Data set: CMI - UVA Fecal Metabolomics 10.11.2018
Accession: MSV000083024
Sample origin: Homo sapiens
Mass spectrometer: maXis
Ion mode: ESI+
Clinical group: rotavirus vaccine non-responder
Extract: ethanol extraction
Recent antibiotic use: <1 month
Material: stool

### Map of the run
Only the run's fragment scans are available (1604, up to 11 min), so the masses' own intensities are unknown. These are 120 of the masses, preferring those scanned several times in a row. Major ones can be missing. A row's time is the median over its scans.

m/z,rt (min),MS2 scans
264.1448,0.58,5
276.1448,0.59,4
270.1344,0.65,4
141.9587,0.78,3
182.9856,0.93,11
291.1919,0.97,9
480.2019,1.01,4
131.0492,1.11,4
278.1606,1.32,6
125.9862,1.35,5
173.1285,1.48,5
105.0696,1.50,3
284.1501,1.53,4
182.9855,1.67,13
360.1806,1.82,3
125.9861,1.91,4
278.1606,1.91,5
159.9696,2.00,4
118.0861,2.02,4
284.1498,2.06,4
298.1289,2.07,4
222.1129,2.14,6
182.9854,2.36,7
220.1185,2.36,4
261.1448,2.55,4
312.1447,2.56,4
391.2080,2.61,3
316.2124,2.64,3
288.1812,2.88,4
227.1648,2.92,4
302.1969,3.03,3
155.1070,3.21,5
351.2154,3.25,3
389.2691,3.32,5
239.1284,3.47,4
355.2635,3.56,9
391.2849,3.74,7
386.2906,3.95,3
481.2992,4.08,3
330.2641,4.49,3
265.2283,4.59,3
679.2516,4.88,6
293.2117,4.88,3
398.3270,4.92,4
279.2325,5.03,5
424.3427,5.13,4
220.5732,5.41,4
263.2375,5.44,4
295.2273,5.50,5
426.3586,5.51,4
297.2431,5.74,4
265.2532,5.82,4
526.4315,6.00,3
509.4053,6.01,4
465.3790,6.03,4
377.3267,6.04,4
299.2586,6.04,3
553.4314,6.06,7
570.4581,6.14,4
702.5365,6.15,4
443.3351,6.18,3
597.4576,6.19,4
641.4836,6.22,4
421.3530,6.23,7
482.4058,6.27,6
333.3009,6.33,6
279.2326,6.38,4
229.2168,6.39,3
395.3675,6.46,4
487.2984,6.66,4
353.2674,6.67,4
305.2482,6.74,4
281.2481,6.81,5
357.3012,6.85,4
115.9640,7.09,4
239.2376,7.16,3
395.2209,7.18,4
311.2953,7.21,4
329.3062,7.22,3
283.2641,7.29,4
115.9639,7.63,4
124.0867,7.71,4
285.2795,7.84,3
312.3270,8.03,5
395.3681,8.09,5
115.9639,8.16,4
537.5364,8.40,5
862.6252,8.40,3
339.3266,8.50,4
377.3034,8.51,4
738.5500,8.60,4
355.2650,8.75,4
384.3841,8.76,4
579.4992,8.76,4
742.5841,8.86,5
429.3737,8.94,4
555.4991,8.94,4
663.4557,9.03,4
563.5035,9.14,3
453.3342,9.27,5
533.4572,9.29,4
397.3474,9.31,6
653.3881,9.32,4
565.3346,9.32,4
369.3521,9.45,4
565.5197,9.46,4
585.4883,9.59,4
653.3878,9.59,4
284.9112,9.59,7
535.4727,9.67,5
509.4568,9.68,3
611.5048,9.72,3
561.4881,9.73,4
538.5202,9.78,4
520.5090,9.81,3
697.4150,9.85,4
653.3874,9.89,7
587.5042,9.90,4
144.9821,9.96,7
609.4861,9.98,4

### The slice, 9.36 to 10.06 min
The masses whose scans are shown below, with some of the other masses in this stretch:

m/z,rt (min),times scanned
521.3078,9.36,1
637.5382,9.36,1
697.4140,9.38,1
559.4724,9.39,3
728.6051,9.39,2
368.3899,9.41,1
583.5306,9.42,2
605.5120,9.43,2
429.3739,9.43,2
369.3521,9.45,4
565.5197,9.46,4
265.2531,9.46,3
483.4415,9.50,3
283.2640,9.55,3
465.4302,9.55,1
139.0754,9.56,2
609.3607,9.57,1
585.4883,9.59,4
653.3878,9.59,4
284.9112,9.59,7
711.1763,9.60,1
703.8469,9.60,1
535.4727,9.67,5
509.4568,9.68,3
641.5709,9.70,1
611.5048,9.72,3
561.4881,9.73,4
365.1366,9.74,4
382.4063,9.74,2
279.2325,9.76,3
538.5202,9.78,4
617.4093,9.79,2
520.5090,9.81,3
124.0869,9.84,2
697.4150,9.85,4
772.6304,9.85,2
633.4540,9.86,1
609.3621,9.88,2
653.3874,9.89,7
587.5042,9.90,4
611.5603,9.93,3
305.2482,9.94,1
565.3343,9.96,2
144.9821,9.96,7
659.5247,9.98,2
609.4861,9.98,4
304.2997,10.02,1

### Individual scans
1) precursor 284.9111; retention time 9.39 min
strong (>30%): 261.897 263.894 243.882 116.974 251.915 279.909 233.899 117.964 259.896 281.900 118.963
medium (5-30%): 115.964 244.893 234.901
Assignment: Likely inorganic or metal-containing ion.

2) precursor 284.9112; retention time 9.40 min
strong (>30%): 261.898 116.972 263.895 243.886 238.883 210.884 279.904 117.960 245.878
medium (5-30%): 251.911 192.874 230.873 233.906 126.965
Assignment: Likely inorganic or metal-containing ion.

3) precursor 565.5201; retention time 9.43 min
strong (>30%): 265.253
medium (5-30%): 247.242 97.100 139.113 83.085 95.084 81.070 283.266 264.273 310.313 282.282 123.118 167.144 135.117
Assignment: Tentative composition C36H69O4+. This scan alone may not settle the call.
Assigned peaks:
  265.253 = C18H33O+
  247.242 = C18H31+
  139.113 = C9H15O+
  135.117 = C10H15+
  97.100 = C7H13+
  83.085 = C6H11+
  81.070 = C6H9+

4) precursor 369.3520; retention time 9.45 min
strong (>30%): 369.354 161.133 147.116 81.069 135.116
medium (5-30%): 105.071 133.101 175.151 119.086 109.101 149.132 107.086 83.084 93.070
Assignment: Low-mass fragments fit 161.133 C12H17+, 149.132 C11H17+, 119.086 C9H11+, 109.101 C8H13+, 107.086 C8H11+, 93.070 C7H9+, 81.069 C6H9+.

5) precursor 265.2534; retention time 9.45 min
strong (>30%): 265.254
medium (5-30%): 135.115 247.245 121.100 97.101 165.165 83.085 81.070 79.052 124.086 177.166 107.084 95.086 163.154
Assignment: Low-mass fragments fit 97.101 C7H13+, 95.086 C7H11+, 83.085 C6H11+, 81.070 C6H9+.

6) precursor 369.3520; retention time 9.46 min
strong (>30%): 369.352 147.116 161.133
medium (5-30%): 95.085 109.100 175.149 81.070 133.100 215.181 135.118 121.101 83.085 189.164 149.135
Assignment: Ion formula C27H45+; adduct and structure open.
Assigned peaks:
  369.352 = C27H45+ (precursor)
  189.164 = C14H21+
  161.133 = C12H17+
  147.116 = C11H15+
  121.101 = C9H13+
  109.100 = C8H13+
  95.085 = C7H11+
  83.085 = C6H11+
  81.070 = C6H9+

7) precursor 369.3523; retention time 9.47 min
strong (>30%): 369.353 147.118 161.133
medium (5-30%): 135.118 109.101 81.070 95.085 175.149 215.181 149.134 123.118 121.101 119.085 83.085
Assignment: Tentatively Cholesterol, CC(C)CCCC(C)C1CCC2C3CC=C4CC(O)CCC4(C)C3CCC12C (C27H46O, [M+H-H2O]+).
Ranked candidates for C27H46O [M+H-H2O]+:
  Cholesterol, CC(C)CCCC(C)C1CCC2C3CC=C4CC(O)CCC4(C)C3CCC12C: 0.60
  none of these: 0.40
Assigned peaks:
  369.353 = C27H45+ (precursor)
  175.149 = C13H19+
  161.133 = C12H17+
  147.118 = C11H15+
  135.118 = C10H15+
  123.118 = C9H15+
  121.101 = C9H13+
  119.085 = C9H11+
  109.101 = C8H13+
  95.085 = C7H11+
  83.085 = C6H11+
  81.070 = C6H9+

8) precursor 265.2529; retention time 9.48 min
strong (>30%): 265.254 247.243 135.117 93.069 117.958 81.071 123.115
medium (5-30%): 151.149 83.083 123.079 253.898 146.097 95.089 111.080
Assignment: Ion formula C18H33O+; adduct and structure open. Possibly formed in the source.

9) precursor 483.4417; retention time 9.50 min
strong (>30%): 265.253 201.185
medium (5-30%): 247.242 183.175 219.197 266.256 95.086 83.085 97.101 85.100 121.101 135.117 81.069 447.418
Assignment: [M+H]+ of C30H58O4; a weak lead is 12-dodecanoyloxyoctadecanoic acid, CCCCCCCCCCCC(=O)OC(CCCCCC)CCCCCCCCCCC(=O)O or something close to it.
Ranked candidates for C30H58O4 [M+H]+:
  FAHFA 30:0, CCCCCCCCCCCC(=O)OC(CCCCCCCCC)CCCCCCCC(=O)O: 0.10
  12-dodecanoyloxyoctadecanoic acid, CCCCCCCCCCCC(=O)OC(CCCCCC)CCCCCCCCCCC(=O)O: 0.10
  10-dodecanoyloxyoctadecanoic acid, CCCCCCCCCCCC(=O)OC(CCCCCCCC)CCCCCCCCC(=O)O: 0.04
  none of these: 0.76
Assigned peaks:
  265.253 = C18H33O+
  247.242 = C18H31+
  201.185 = C12H25O2+
  183.175 = C12H23O+
  135.117 = C10H15+
  121.101 = C9H13+
  97.101 = C7H13+
  95.086 = C7H11+
  85.100 = C6H13+
  83.085 = C6H11+
  81.069 = C6H9+

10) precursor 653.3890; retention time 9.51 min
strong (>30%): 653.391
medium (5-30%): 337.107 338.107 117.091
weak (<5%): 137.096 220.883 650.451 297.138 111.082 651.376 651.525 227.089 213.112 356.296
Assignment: Low-mass fragments fit 137.096 C9H13O+, 117.091 C6H13O2+.

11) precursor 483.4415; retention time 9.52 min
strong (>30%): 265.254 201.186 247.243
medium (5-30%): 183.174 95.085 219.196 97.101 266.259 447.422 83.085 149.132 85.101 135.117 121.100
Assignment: [M+H]+ of C30H58O4; a weak lead is 12-dodecanoyloxyoctadecanoic acid, CCCCCCCCCCCC(=O)OC(CCCCCC)CCCCCCCCCCC(=O)O or something close to it.
Ranked candidates for C30H58O4 [M+H]+:
  FAHFA 30:0, CCCCCCCCCCCC(=O)OC(CCCCCCCCC)CCCCCCCC(=O)O: 0.10
  12-dodecanoyloxyoctadecanoic acid, CCCCCCCCCCCC(=O)OC(CCCCCC)CCCCCCCCCCC(=O)O: 0.10
  10-dodecanoyloxyoctadecanoic acid, CCCCCCCCCCCC(=O)OC(CCCCCCCC)CCCCCCCCC(=O)O: 0.04
  none of these: 0.76
Assigned peaks:
  265.254 = C18H33O+
  247.243 = C18H31+
  219.196 = C12H27O3+
  201.186 = C12H25O2+
  183.174 = C12H23O+
  149.132 = C11H17+
  135.117 = C10H15+
  97.101 = C7H13+
  95.085 = C7H11+
  85.101 = C6H13+
  83.085 = C6H11+

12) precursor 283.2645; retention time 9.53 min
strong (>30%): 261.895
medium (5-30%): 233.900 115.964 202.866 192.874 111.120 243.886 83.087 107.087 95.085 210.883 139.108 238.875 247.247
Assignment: Tentative composition C18H35O2+. This scan alone may not settle the call. Some main peaks are unassigned, so the spectrum may be mixed.

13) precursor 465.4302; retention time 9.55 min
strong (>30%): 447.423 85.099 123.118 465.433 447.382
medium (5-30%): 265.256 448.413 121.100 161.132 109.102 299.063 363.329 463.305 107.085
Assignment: Low-mass fragments fit 161.132 C12H17+, 107.085 C8H11+.

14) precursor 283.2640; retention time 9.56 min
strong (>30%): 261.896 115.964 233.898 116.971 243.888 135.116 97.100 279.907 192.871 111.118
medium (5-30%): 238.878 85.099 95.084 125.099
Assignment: Tentative composition C18H35O2+. Some main peaks are unassigned, so the spectrum may be mixed.

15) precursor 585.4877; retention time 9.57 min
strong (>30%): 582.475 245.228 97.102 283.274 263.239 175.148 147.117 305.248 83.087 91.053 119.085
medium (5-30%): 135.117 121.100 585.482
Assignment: Tentative composition C38H65O4+. This scan alone may not settle the call.

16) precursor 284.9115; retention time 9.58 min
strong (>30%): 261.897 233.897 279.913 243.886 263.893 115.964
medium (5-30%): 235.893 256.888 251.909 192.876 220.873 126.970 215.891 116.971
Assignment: Likely inorganic or metal-containing ion.

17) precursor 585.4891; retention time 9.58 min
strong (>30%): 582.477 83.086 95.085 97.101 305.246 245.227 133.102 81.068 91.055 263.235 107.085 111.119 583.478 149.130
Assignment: Tentative composition C38H65O4+.

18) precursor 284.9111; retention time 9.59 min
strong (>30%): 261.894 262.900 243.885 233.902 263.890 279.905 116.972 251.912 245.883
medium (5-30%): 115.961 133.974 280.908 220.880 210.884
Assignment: Likely inorganic or metal-containing ion.

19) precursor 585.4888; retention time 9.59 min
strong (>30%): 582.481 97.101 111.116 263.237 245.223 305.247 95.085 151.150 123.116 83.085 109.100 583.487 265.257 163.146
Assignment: Tentative composition C38H65O4+.

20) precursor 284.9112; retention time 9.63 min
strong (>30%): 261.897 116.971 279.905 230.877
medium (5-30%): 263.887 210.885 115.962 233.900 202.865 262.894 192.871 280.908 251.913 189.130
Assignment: Likely inorganic or metal-containing ion.

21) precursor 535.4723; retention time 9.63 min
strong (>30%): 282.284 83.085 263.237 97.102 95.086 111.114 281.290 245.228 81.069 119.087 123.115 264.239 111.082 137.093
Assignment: Tentative composition C34H63O4+. This scan alone may not settle the call.

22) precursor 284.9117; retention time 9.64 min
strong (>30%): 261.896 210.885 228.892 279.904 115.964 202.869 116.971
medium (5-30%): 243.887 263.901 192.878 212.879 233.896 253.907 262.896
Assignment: Likely inorganic or metal-containing ion.

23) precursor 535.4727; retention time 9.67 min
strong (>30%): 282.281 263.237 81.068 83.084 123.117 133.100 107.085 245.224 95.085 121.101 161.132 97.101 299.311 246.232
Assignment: Tentative composition C34H63O4+.

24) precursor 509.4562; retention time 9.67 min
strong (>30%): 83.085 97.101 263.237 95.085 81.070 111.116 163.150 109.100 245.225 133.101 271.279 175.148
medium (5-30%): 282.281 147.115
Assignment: Ion formula C32H61O4+; adduct and structure open.
Assigned peaks:
  263.237 = C18H31O+
  175.148 = C13H19+
  133.101 = C10H13+
  97.101 = C7H13+
  95.085 = C7H11+
  83.085 = C6H11+
  81.070 = C6H9+

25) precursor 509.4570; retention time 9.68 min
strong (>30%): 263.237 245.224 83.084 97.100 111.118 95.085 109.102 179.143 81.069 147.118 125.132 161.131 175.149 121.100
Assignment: Low-mass fragments fit 125.132 C9H17+, 95.085 C7H11+.

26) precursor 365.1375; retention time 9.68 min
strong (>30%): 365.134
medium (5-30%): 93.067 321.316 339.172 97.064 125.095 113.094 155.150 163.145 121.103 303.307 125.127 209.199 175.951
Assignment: Tentative composition C20H22NaO5+. This scan alone may not settle the call.

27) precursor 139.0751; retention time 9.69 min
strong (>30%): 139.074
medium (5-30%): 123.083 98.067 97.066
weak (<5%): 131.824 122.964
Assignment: Tentative composition C8H11O2+. This scan alone may not settle the call.

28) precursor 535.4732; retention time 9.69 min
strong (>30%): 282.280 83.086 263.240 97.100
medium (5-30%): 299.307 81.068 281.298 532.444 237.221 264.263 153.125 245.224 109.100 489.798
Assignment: Tentative composition C34H63O4+. Some main peaks are unassigned, so the spectrum may be mixed.

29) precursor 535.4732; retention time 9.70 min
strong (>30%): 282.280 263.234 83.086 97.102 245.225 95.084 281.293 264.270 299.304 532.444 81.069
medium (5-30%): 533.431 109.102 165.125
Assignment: Tentative composition C34H63O4+. This scan alone may not settle the call. Some main peaks are unassigned, so the spectrum may be mixed.

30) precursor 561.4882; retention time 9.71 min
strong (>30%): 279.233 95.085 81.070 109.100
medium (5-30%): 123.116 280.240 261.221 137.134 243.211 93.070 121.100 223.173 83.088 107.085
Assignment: Ion formula C36H65O4+; adduct and structure open. Likely class: Fatty Acyls.
Assigned peaks:
  261.221 = C18H29O+
  243.211 = C18H27+
  123.116 = C9H15+
  109.100 = C8H13+
  107.085 = C8H11+
  95.085 = C7H11+
  93.070 = C7H9+
  81.070 = C6H9+

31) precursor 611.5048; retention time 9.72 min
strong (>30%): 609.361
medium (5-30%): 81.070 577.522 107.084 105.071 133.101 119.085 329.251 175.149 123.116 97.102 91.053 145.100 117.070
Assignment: Tentative composition C40H67O4+. Some main peaks are unassigned, so the spectrum may be mixed.

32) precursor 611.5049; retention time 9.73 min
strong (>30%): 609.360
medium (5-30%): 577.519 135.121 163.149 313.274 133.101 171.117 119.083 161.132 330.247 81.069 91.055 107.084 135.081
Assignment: Tentative composition C40H67O4+. Some main peaks are unassigned, so the spectrum may be mixed.

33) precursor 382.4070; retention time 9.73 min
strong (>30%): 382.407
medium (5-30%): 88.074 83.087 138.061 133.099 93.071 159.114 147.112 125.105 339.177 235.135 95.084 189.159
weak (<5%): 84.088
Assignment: Unknown.

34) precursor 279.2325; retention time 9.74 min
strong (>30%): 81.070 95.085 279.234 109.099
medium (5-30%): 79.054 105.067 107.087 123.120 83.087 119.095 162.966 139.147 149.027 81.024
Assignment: Low-mass fragments fit 95.085 C7H11+, 81.070 C6H9+, 79.054 C6H7+.

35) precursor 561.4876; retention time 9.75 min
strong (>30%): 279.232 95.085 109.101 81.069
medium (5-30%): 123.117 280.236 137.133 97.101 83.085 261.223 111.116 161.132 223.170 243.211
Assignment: Ion formula C36H65O4+; adduct and structure open. Likely class: Fatty Acyls.
Assigned peaks:
  279.232 = C18H31O2+
  243.211 = C18H27+
  223.170 = C14H23O2+
  161.132 = C12H17+
  137.133 = C10H17+
  123.117 = C9H15+
  111.116 = C8H15+
  109.101 = C8H13+
  97.101 = C7H13+
  95.085 = C7H11+
  83.085 = C6H11+
  81.069 = C6H9+

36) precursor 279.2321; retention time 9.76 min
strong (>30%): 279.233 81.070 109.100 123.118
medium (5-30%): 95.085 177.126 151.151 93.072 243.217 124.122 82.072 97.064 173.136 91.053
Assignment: Ion formula C18H31O2+; adduct and structure open.

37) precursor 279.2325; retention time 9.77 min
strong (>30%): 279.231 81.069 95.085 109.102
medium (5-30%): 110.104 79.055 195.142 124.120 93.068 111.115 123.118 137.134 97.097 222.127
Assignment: Ion formula C18H31O2+; adduct and structure open.

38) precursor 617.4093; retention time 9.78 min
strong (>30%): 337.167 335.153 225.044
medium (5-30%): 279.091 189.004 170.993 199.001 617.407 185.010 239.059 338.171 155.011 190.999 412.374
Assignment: No confident match or formula.

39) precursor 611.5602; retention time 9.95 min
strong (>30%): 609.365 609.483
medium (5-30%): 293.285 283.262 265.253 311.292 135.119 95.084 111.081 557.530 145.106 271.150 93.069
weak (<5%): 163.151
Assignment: Tentative composition C38H75O5+. This scan alone may not settle the call. Some main peaks are unassigned, so the spectrum may be mixed.

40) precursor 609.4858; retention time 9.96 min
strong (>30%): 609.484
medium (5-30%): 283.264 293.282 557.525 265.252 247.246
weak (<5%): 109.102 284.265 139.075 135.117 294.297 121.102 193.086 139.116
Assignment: Tentative composition C38H66NaO4+. This ion alone may not settle the call.

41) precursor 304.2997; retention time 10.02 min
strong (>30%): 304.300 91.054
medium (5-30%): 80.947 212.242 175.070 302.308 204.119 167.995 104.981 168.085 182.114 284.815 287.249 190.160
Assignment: Low-mass fragments fit 91.054 C7H7+.

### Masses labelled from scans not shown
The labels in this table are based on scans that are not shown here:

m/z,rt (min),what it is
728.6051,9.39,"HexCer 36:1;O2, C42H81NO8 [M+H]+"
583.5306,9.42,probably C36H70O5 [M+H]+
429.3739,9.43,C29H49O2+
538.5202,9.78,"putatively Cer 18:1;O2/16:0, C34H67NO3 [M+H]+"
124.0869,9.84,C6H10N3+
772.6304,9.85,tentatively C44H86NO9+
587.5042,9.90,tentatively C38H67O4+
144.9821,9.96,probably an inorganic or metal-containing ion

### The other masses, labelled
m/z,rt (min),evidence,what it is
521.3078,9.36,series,"likely a PEG-type polymer or detergent, one of a series 44.026 Da apart in neutral mass"
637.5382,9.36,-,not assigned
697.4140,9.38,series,"likely a PEG-type polymer or detergent, one of a series 44.026 Da apart in neutral mass"
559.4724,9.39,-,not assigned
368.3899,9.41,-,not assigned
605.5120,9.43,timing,probably [M+Na]+ of the molecule that gives 583.5306 (C36H70O5)
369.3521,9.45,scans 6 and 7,"tentatively Cholesterol, C27H46O [M+H-H2O]+"
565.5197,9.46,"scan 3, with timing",probably [M+H-H2O]+ of the molecule that gives 583.5306 (C36H70O5)
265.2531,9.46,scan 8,probably C18H33O+
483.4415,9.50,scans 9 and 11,"tentatively 12-dodecanoyloxyoctadecanoic acid or an isomer, C30H58O4 [M+H]+"
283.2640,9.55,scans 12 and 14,tentatively C18H35O2+ (the spectrum may be mixed)
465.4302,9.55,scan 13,not assigned
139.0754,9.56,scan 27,tentatively C8H11O2+
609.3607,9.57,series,"likely a PEG-type polymer or detergent, one of a series 44.026 Da apart in neutral mass"
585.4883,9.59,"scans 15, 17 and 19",tentatively C38H65O4+
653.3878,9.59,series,"likely a PEG-type polymer or detergent, one of a series 44.026 Da apart in neutral mass"
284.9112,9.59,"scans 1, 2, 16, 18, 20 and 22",probably an inorganic or metal-containing ion
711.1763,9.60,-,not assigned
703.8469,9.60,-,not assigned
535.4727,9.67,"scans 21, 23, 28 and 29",tentatively C34H63O4+
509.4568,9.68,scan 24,C32H61O4+
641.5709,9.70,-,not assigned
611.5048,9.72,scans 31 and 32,tentatively C40H67O4+ (the spectrum may be mixed)
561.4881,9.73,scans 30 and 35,C36H65O4+
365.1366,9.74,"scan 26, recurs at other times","tentatively C20H22NaO5+ (perhaps background, or a peak's tail)"
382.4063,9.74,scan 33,not assigned
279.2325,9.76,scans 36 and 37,probably C18H31O2+
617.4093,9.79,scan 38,not assigned
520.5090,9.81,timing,probably [M+H-H2O]+ of the molecule that gives 538.5202 (putatively Cer 18:1;O2/16:0)
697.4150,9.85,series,"likely a PEG-type polymer or detergent, one of a series 44.026 Da apart in neutral mass"
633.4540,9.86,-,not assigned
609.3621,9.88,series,"likely a PEG-type polymer or detergent, one of a series 44.026 Da apart in neutral mass"
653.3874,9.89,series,"likely a PEG-type polymer or detergent, one of a series 44.026 Da apart in neutral mass"
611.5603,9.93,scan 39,tentatively C38H75O5+ (the spectrum may be mixed)
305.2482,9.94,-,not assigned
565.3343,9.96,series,"likely a PEG-type polymer or detergent, one of a series 44.026 Da apart in neutral mass"
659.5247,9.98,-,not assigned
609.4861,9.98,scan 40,tentatively C38H66NaO4+
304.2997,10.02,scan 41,not assigned

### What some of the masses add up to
- At 9.42 min, 3 masses probably come from one molecule, C36H70O5: 583.5306 [M+H]+, 605.5120 [M+Na]+ and 565.5197 [M+H-H2O]+.
- At 9.78 min, 2 masses probably come from one molecule, putatively Cer 18:1;O2/16:0 (C34H67NO3): 538.5202 [M+H]+ and 520.5090 [M+H-H2O]+.